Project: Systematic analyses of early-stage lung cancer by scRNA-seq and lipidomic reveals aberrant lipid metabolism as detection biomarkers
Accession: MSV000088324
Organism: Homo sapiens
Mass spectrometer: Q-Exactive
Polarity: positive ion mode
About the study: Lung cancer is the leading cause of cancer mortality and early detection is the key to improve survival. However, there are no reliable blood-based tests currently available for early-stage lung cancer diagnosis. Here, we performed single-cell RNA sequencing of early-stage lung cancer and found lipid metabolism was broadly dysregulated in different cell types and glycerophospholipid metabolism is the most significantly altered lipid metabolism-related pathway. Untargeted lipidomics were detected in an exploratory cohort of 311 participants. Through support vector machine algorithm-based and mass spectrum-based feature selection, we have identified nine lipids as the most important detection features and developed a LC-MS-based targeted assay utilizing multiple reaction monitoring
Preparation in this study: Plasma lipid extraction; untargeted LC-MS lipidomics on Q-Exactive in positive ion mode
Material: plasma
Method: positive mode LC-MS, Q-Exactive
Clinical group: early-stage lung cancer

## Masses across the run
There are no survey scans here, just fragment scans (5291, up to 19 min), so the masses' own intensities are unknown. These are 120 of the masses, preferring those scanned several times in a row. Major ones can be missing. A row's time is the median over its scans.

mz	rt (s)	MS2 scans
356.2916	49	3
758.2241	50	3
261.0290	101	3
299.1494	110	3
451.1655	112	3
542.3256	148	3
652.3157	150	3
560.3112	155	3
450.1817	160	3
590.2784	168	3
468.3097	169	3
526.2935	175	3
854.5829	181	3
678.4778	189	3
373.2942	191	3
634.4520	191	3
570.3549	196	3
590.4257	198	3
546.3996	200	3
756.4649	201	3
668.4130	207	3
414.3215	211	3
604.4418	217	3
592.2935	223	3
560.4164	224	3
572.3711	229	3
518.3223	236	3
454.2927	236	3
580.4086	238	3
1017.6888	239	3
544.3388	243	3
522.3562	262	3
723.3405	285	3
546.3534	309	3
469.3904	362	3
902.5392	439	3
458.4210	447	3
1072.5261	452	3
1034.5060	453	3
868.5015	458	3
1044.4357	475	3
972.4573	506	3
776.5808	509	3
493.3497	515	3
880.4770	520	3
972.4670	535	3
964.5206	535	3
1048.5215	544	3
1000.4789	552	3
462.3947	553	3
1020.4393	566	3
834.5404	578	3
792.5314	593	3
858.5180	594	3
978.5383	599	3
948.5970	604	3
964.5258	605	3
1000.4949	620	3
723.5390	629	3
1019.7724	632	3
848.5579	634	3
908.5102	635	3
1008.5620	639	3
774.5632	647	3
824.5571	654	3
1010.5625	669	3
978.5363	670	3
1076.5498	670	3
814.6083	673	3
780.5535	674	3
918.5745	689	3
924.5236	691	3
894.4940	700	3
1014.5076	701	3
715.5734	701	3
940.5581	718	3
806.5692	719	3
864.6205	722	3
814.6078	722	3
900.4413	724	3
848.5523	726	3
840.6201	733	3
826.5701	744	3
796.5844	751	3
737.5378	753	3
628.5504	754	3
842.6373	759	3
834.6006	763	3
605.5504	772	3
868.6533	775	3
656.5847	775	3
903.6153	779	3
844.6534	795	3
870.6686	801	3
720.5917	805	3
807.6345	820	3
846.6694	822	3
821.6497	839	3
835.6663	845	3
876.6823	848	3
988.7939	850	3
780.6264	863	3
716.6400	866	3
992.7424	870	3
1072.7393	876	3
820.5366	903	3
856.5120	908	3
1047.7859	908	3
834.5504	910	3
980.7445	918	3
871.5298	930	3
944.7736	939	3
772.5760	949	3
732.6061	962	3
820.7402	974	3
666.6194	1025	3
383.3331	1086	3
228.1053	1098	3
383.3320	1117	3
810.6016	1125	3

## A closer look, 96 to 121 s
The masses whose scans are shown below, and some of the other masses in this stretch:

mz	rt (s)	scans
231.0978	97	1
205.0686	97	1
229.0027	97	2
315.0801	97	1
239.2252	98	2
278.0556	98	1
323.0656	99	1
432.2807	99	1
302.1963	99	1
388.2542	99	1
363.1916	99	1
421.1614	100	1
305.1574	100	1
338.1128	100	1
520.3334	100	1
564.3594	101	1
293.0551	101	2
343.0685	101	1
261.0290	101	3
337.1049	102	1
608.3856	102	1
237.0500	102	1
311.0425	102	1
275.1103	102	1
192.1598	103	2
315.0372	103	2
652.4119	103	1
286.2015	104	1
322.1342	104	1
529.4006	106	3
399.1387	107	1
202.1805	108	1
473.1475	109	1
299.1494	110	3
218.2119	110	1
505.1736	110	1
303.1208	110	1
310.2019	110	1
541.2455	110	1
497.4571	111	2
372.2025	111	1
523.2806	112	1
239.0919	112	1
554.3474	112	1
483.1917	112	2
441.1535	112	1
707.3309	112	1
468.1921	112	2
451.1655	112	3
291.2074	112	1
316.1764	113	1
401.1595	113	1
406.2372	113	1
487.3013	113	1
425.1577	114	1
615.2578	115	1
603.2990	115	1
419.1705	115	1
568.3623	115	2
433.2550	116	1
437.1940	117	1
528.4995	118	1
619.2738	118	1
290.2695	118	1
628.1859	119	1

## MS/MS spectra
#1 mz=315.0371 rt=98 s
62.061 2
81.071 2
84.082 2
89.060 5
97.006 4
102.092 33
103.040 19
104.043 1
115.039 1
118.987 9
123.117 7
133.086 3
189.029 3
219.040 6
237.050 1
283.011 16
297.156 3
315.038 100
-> Best ion formula, uncertain: C7H18NaO8P2+.
Peak assignments:
- m/z 81.071 C6H9+
- m/z 89.060 C4H9O2+
- m/z 103.040 C4H7O3+
- m/z 115.039 C5H7O3+
- m/z 118.987 CH5NaO3P+
- m/z 133.086 C6H13O3+
- m/z 189.029 C5H11NaO4P+
- m/z 219.040 C6H13NaO5P+ loss of CH5O3P
- m/z 283.011 C6H14NaO7P2+ loss of CH4O
- m/z 315.038 precursor
Candidates for C7H18O8P2 [M+Na]+, with the chance of each:
- CP(=O)(O)OCC(CO)(CO)COP(C)(=O)O (0.30)
- not listed (0.70)

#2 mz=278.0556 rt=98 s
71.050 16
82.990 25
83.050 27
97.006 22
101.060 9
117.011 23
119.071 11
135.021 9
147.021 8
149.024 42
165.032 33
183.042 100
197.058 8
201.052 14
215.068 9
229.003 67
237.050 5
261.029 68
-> Best ion formula, uncertain: C6H18NO7P2+.
Peak assignments:
- m/z 71.050 C4H7O+
- m/z 82.990 H4O3P+
- m/z 83.050 C5H7O+
- m/z 97.006 CH6O3P+
- m/z 101.060 C5H9O2+
- m/z 119.071 C5H11O3+
- m/z 135.021 C4H8O3P+
- m/z 147.021 C5H8O3P+
- m/z 165.032 C5H10O4P+
- m/z 229.003 C5H11O6P2+
- m/z 261.029 C6H15O7P2+ loss of NH3

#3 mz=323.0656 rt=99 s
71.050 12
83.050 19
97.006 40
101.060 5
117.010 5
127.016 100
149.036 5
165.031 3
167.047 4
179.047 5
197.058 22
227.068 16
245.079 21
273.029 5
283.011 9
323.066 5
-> Best ion formula, uncertain: C8H21O9P2+.
Peak assignments:
- m/z 71.050 C4H7O+
- m/z 83.050 C5H7O+
- m/z 97.006 CH6O3P+
- m/z 101.060 C5H9O2+
- m/z 127.016 C2H8O4P+
- m/z 149.036 C5H10O3P+
- m/z 167.047 C5H12O4P+
- m/z 179.047 C6H12O4P+
- m/z 197.058 C6H14O5P+
- m/z 227.068 C7H16O6P+ loss of CH5O3P
- m/z 273.029 C7H15O7P2+
- m/z 323.066 precursor

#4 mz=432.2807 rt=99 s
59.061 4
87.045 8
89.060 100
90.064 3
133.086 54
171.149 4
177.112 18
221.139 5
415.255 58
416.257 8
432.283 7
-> Likely Nonaethylene glycol, OCCOCCOCCOCCOCCOCCOCCOCCOCCO (C18H38O10, [M+NH4]+). Likely class: Organooxygen compounds.
Peak assignments:
- m/z 87.045 C4H7O2+
- m/z 89.060 C4H9O2+ (piece *CCOCCO)
- m/z 133.086 C6H13O3+ (piece *CCOCCOCCO)
- m/z 177.112 C8H17O4+ (piece *CCOCCOCCOCCO)
- m/z 221.139 C10H21O5+ (piece *CCOCCOCCOCCOCCO)
- m/z 415.255 C18H39O10+ loss of NH3
- m/z 432.283 precursor
Candidates for C18H38O10 [M+NH4]+, with the chance of each:
- Nonaethylene glycol, OCCOCCOCCOCCOCCOCCOCCOCCOCCO (0.87)
- not listed (0.13)

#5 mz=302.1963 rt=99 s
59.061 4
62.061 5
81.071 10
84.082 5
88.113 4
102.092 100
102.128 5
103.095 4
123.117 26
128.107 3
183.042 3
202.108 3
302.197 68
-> [M+H]+ of C15H27NO5; best candidate, uncertain: CC1(C)CC(OC(=O)CCC(=O)O)CC(C)(C)N1CCO.
Peak assignments:
- m/z 62.061 C2H8NO+
- m/z 81.071 C6H9+
- m/z 84.082 C5H10N+
- m/z 102.092 C5H12NO+
- m/z 102.128 C6H16N+
- m/z 123.117 C9H15+
- m/z 302.197 precursor
Candidates for C15H27NO5 [M+H]+, with the chance of each:
- CC1(C)CC(OC(=O)CCC(=O)O)CC(C)(C)N1CCO (0.63)
- CC1(C)CC(O)CC(C)(C)N1CCOC(=O)CCC(=O)O (0.05)
- CCON1C(C)(C)CC(OC(=O)CCC(=O)O)CC1(C)C (0.04)
- CC(O)N1C(C)(C)CC(OC(=O)CCC(=O)O)CC1(C)C (0.03)
- not listed (0.25)

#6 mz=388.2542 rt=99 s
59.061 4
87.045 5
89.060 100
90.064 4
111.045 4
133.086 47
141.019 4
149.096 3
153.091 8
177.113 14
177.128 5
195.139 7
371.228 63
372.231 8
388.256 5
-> Likely Octaethylene glycol, OCCOCCOCCOCCOCCOCCOCCOCCO (C16H34O9, [M+NH4]+). Likely class: Organooxygen compounds.
Peak assignments:
- m/z 87.045 C4H7O2+
- m/z 89.060 C4H9O2+ (piece *CCOCCO)
- m/z 133.086 C6H13O3+ (piece *CCOCCOCCO)
- m/z 153.091 C9H13O2+
- m/z 177.113 C8H17O4+ (piece *CCOCCOCCOCCO)
- m/z 177.128 C12H17O+
- m/z 195.139 C12H19O2+
- m/z 371.228 C16H35O9+ loss of NH3
- m/z 388.256 precursor
Candidates for C16H34O9 [M+NH4]+, with the chance of each:
- Octaethylene glycol, OCCOCCOCCOCCOCCOCCOCCOCCO (0.90)
- not listed (0.10)

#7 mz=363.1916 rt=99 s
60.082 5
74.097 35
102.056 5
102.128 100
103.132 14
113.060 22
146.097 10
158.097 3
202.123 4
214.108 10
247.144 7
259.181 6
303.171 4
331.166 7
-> Likely Remifentanil Acid, CCC(=O)N(c1ccccc1)C1(C(=O)OC)CCN(CCC(=O)O)CC1 (C19H26N2O5, [M+H]+). Likely class: Piperidines.
Peak assignments:
- m/z 60.082 C3H10N+
- m/z 74.097 C4H12N+
- m/z 102.056 C4H8NO2+
- m/z 102.128 C6H16N+
- m/z 113.060 C6H9O2+
- m/z 146.097 C10H12N+
- m/z 214.108 C10H16NO4+ (piece *C1(C(=O)OC)CCN(CCC(=O)O)CC1)
- m/z 247.144 C14H19N2O2+
- m/z 259.181 C16H23N2O+
- m/z 303.171 C17H23N2O3+ loss of C2H4O2
- m/z 331.166 C18H23N2O4+ loss of CH4O
Candidates for C19H26N2O5 [M+H]+, with the chance of each:
- Remifentanil Acid, CCC(=O)N(c1ccccc1)C1(C(=O)OC)CCN(CCC(=O)O)CC1 (0.82)
- not listed (0.18)

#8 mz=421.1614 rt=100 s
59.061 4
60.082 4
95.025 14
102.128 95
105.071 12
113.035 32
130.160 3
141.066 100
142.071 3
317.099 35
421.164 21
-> Ion C20H25N2O8+, likely [M+H]+ of C20H24N2O8; structure open. Likely class: Organooxygen compounds.
Peak assignments:
- m/z 60.082 C3H10N+
- m/z 95.025 C4H3N2O+
- m/z 102.128 C6H16N+
- m/z 105.071 C8H9+
- m/z 113.035 C4H5N2O2+
- m/z 141.066 C6H9N2O2+
- m/z 317.099 C12H17N2O8+
- m/z 421.164 precursor

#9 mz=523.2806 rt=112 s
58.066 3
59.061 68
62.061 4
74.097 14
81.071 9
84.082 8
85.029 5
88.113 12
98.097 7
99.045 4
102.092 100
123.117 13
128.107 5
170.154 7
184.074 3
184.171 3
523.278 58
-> Formula candidates: C30H39N2O6+ 0.13. Fragments with one fitting formula: 123.117 C9H15+, 98.097 C6H12N+, 88.113 C5H14N+, 85.029 C4H5O2+, 84.082 C5H10N+, 81.071 C6H9+, 74.097 C4H12N+, 59.061 C2H7N2+.

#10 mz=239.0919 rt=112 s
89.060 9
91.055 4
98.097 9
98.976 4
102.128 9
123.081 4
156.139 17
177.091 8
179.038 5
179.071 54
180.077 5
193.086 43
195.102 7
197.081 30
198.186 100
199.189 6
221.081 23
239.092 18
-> Ion C12H15O5+, likely [M+H]+ of C12H14O5; structure open.
Peak assignments:
- m/z 89.060 C4H9O2+
- m/z 91.055 C7H7+
- m/z 177.091 C11H13O2+ loss of CH2O3
- m/z 179.071 C10H11O3+ loss of C2H4O2
- m/z 193.086 C11H13O3+ loss of CH2O2
- m/z 195.102 C11H15O3+ loss of CO2
- m/z 197.081 C10H13O4+ loss of C2H2O
- m/z 221.081 C12H13O4+ loss of H2O
- m/z 239.092 precursor

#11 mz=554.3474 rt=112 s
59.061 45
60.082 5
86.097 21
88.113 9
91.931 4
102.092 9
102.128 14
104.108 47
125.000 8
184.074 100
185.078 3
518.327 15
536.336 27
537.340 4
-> Tentatively the lipid PC 18:0;O (C26H52NO9P, [M+H]+).
Peak assignments:
- m/z 60.082 C3H10N+
- m/z 86.097 C5H12N+
- m/z 88.113 C5H14N+
- m/z 102.092 C5H12NO+
- m/z 102.128 C6H16N+
- m/z 104.108 C5H14NO+
- m/z 125.000 C2H6O4P+
- m/z 518.327 C26H49NO7P+ loss of 2 H2O
- m/z 536.336 C26H51NO8P+ loss of H2O

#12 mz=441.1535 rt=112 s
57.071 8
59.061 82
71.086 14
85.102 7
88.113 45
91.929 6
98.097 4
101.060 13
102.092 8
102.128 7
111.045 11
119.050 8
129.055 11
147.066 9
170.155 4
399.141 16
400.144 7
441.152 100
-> Fragments with one fitting formula: 102.128 C6H16N+, 98.097 C6H12N+, 88.113 C5H14N+, 85.102 C6H13+, 71.086 C5H11+, 59.061 C2H7N2+, 57.071 C4H9+.

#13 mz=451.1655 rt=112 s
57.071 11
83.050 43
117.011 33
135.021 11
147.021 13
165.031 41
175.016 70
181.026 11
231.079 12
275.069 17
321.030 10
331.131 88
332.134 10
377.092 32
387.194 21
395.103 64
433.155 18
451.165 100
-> Best ion formula, uncertain: C19H33O8P2+.
Peak assignments:
- m/z 57.071 C4H9+
- m/z 83.050 C5H7O+
- m/z 135.021 C4H8O3P+
- m/z 147.021 C5H8O3P+
- m/z 165.031 C5H10O4P+
- m/z 175.016 C6H8O4P+
- m/z 181.026 C5H10O5P+
- m/z 231.079 C10H16O4P+
- m/z 321.030 C11H15O7P2+
- m/z 377.092 C15H23O7P2+ loss of C4H10O
- m/z 395.103 C15H25O8P2+ loss of C4H8
- m/z 433.155 C19H31O7P2+ loss of H2O
- m/z 451.165 precursor

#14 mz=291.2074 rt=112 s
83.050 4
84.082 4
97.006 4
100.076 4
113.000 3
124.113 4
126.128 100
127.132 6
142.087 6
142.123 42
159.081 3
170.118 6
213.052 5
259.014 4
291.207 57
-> Ion C17H27N2O2+, likely [M+H]+ of C17H26N2O2; structure open.
Peak assignments:
- m/z 83.050 C5H7O+
- m/z 100.076 C5H10NO+
- m/z 126.128 C8H16N+
- m/z 142.087 C7H12NO2+
- m/z 142.123 C8H16NO+
- m/z 170.118 C9H16NO2+
- m/z 291.207 precursor

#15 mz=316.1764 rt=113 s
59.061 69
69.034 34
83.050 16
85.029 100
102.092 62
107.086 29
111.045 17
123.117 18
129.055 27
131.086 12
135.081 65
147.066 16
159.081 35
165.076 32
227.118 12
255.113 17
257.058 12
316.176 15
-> Level 3: CAR 8:2;O2 | C15H25NO6 | [M+H]+. The places of the oxygens and of any double bond are not determined.
Peak assignments:
- m/z 69.034 C4H5O+
- m/z 83.050 C5H7O+
- m/z 85.029 C4H5O2+
- m/z 102.092 C5H12NO+
- m/z 107.086 C8H11+
- m/z 111.045 C6H7O2+
- m/z 123.117 C9H15+
- m/z 129.055 C6H9O3+
- m/z 131.086 C10H11+
- m/z 135.081 C9H11O+
- m/z 147.066 C6H11O4+
- m/z 159.081 C11H11O+
- m/z 165.076 C6H13O5+
- m/z 255.113 C12H17NO5+•
- m/z 316.176 precursor

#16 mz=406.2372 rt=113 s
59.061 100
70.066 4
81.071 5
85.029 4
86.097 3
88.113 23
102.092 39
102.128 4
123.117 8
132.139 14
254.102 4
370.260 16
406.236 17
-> Formula candidates: C18H36N3O5S+ 0.13. Fragments with one fitting formula: 132.139 C7H18NO+, 123.117 C9H15+, 88.113 C5H14N+, 59.061 C2H7N2+.

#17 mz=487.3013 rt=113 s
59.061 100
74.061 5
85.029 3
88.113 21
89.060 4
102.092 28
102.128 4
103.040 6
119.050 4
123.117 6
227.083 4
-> Formula candidates: C24H43N2O8+ 0.18. Fragments with one fitting formula: 123.117 C9H15+, 103.040 C4H7O3+, 88.113 C5H14N+, 59.061 C2H7N2+.

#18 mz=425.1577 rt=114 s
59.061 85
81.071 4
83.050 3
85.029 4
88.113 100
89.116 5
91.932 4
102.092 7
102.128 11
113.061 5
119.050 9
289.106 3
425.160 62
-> Fragments with one fitting formula: 102.128 C6H16N+, 88.113 C5H14N+, 59.061 C2H7N2+.

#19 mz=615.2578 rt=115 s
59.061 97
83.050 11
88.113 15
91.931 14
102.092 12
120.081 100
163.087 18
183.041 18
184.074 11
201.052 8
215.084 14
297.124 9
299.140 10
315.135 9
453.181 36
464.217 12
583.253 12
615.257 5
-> Fragments with one fitting formula: 120.081 C8H10N+, 88.113 C5H14N+, 59.061 C2H7N2+. Commonly read as 120.081 (phenylalanine immonium), though other structures fit.

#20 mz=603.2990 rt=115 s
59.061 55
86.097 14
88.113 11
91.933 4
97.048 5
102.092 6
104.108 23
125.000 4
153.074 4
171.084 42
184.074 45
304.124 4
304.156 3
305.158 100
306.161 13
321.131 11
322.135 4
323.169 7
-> Fragments with one fitting formula: 104.108 C5H14NO+, 88.113 C5H14N+, 86.097 C5H12N+, 59.061 C2H7N2+. Commonly read as 104.108 (choline), though other structures fit.

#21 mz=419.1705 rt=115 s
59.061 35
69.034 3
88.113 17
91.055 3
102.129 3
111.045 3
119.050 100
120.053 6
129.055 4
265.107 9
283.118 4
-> Best ion formula, uncertain: C22H27O8+. This ion alone may not settle the call.
Peak assignments:
- m/z 119.050 C8H7O+
- m/z 265.107 C14H17O5+

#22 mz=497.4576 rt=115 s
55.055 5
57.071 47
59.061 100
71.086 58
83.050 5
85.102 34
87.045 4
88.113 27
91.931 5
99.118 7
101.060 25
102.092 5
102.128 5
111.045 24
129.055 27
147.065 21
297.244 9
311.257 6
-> Composition C31H61O4+; not identified further. Likely class: Fatty Acyls.
Peak assignments:
- m/z 55.055 C4H7+
- m/z 57.071 C4H9+
- m/z 71.086 C5H11+
- m/z 83.050 C5H7O+
- m/z 85.102 C6H13+
- m/z 99.118 C7H15+
- m/z 101.060 C5H9O2+
- m/z 111.045 C6H7O2+
- m/z 129.055 C6H9O3+
- m/z 147.065 C6H11O4+
- m/z 297.244 C18H33O3+

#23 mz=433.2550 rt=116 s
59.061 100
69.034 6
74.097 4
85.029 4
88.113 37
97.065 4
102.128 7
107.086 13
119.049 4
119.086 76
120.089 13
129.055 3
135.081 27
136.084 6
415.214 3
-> Formula candidates: C20H37N2O8+ 0.13. Fragments with one fitting formula: 119.086 C9H11+, 107.086 C8H11+, 102.128 C6H16N+, 88.113 C5H14N+, 69.034 C4H5O+, 59.061 C2H7N2+.

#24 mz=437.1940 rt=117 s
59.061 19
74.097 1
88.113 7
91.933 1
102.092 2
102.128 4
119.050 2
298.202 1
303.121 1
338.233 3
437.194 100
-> Fragments with one fitting formula: 102.128 C6H16N+, 88.113 C5H14N+, 59.061 C2H7N2+.

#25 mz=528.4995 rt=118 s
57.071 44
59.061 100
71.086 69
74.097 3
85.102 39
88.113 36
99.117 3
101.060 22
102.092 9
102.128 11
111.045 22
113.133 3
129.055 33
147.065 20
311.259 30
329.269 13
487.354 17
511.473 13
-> Composition C32H66NO4+; not identified further. Likely class: Fatty Acyls.
Peak assignments:
- m/z 57.071 C4H9+
- m/z 71.086 C5H11+
- m/z 85.102 C6H13+
- m/z 101.060 C5H9O2+
- m/z 111.045 C6H7O2+
- m/z 129.055 C6H9O3+
- m/z 147.065 C6H11O4+
- m/z 329.269 C19H37O4+
- m/z 511.473 C32H63O4+ loss of NH3

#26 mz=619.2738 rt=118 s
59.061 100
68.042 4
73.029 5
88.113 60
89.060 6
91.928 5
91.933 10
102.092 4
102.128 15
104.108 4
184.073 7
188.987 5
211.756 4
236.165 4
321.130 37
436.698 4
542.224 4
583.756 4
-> Fragments with one fitting formula: 102.128 C6H16N+, 89.060 C4H9O2+, 88.113 C5H14N+, 73.029 C3H5O2+, 59.061 C2H7N2+.

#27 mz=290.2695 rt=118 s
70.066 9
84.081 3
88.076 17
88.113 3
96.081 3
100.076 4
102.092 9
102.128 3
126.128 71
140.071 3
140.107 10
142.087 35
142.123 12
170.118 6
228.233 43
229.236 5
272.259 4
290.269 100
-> Likely 2-[decyl-[2-(2-hydroxyethoxy)ethyl]amino]ethanol, CCCCCCCCCCN(CCO)CCOCCO or a close isomer (C16H35NO3, [M+H]+).
Peak assignments:
- m/z 70.066 C4H8N+
- m/z 88.076 C4H10NO+
- m/z 88.113 C5H14N+
- m/z 96.081 C6H10N+
- m/z 100.076 C5H10NO+
- m/z 102.092 C5H12NO+
- m/z 102.128 C6H16N+
- m/z 126.128 C8H16N+
- m/z 140.107 C8H14NO+
- m/z 142.123 C8H16NO+
- m/z 228.233 C14H30NO+ loss of C2H6O2
- m/z 272.259 C16H34NO2+ loss of H2O
- m/z 290.269 precursor

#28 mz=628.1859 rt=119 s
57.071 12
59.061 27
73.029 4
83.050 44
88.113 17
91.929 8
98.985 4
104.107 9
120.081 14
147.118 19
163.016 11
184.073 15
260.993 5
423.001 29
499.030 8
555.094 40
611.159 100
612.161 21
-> Fragments with one fitting formula: 147.118 C11H15+, 120.081 C8H10N+, 104.107 C5H14NO+, 88.113 C5H14N+, 59.061 C2H7N2+, 57.071 C4H9+.

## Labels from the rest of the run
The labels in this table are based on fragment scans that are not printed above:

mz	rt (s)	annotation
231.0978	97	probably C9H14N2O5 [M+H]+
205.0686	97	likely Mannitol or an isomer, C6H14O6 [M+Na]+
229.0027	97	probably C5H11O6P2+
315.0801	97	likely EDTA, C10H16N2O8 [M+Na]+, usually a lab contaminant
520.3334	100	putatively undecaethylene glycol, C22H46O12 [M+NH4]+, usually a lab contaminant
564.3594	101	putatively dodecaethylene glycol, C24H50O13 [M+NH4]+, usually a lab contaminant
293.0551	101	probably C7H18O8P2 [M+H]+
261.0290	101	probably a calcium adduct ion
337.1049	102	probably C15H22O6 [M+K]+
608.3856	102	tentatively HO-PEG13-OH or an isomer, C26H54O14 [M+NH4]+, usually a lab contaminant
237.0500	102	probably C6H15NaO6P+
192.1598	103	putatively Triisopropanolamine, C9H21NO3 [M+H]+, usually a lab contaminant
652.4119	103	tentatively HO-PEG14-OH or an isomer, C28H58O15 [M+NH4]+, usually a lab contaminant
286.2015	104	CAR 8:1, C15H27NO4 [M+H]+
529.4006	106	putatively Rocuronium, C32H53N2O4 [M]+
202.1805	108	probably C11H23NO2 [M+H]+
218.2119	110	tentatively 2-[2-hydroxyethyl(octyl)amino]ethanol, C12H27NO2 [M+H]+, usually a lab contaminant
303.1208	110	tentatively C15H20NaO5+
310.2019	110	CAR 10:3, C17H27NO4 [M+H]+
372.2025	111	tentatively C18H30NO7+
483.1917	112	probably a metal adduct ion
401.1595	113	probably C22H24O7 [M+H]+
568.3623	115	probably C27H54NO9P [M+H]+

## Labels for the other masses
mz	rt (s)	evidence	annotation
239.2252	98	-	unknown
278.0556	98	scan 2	tentatively C6H18NO7P2+
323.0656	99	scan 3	tentatively C8H21O9P2+
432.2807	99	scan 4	likely Nonaethylene glycol, C18H38O10 [M+NH4]+, usually a lab contaminant
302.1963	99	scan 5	tentatively CC1(C)CC(OC(=O)CCC(=O)O)CC(C)(C)N1CCO, C15H27NO5 [M+H]+, usually a lab contaminant
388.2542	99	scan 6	likely Octaethylene glycol, C16H34O9 [M+NH4]+, usually a lab contaminant
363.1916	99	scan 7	likely Remifentanil Acid, C19H26N2O5 [M+H]+
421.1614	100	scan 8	probably C20H24N2O8 [M+H]+
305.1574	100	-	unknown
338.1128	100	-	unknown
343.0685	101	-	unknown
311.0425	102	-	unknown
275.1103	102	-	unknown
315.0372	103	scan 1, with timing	probably [M+Na]+ of the molecule that gives 293.0551 (C7H18O8P2)
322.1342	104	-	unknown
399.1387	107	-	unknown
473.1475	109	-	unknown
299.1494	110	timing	probably [M+H-NH3]+ of the molecule that gives 316.1764 (CAR 8:2;O2)
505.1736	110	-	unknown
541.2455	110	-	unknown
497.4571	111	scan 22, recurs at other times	C31H61O4+ (perhaps background, or a peak's tail)
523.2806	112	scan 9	unknown
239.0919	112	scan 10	probably C12H14O5 [M+H]+
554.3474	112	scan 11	tentatively PC 18:0;O, C26H52NO9P [M+H]+
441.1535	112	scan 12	unknown
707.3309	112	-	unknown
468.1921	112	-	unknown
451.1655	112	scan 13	tentatively C19H33O8P2+
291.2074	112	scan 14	probably C17H26N2O2 [M+H]+
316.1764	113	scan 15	CAR 8:2;O2, C15H25NO6 [M+H]+
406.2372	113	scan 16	unknown
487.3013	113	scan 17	unknown
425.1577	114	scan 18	unknown
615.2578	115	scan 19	unknown
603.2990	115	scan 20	unknown
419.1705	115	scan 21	tentatively C22H27O8+
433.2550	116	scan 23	unknown
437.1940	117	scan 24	unknown
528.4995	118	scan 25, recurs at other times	C32H66NO4+ (perhaps background, or a peak's tail)
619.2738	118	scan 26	unknown
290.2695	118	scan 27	likely 2-[decyl-[2-(2-hydroxyethoxy)ethyl]amino]ethanol or an isomer, C16H35NO3 [M+H]+, usually a lab contaminant
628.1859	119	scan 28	unknown

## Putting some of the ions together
- At 101 s, 2 masses probably come from one molecule, C7H18O8P2: 293.0551 [M+H]+ and 315.0372 [M+Na]+.
- At 113 s, 2 masses probably come from one molecule, CAR 8:2;O2 (C15H25NO6): 316.1764 [M+H]+ and 299.1494 [M+H-NH3]+.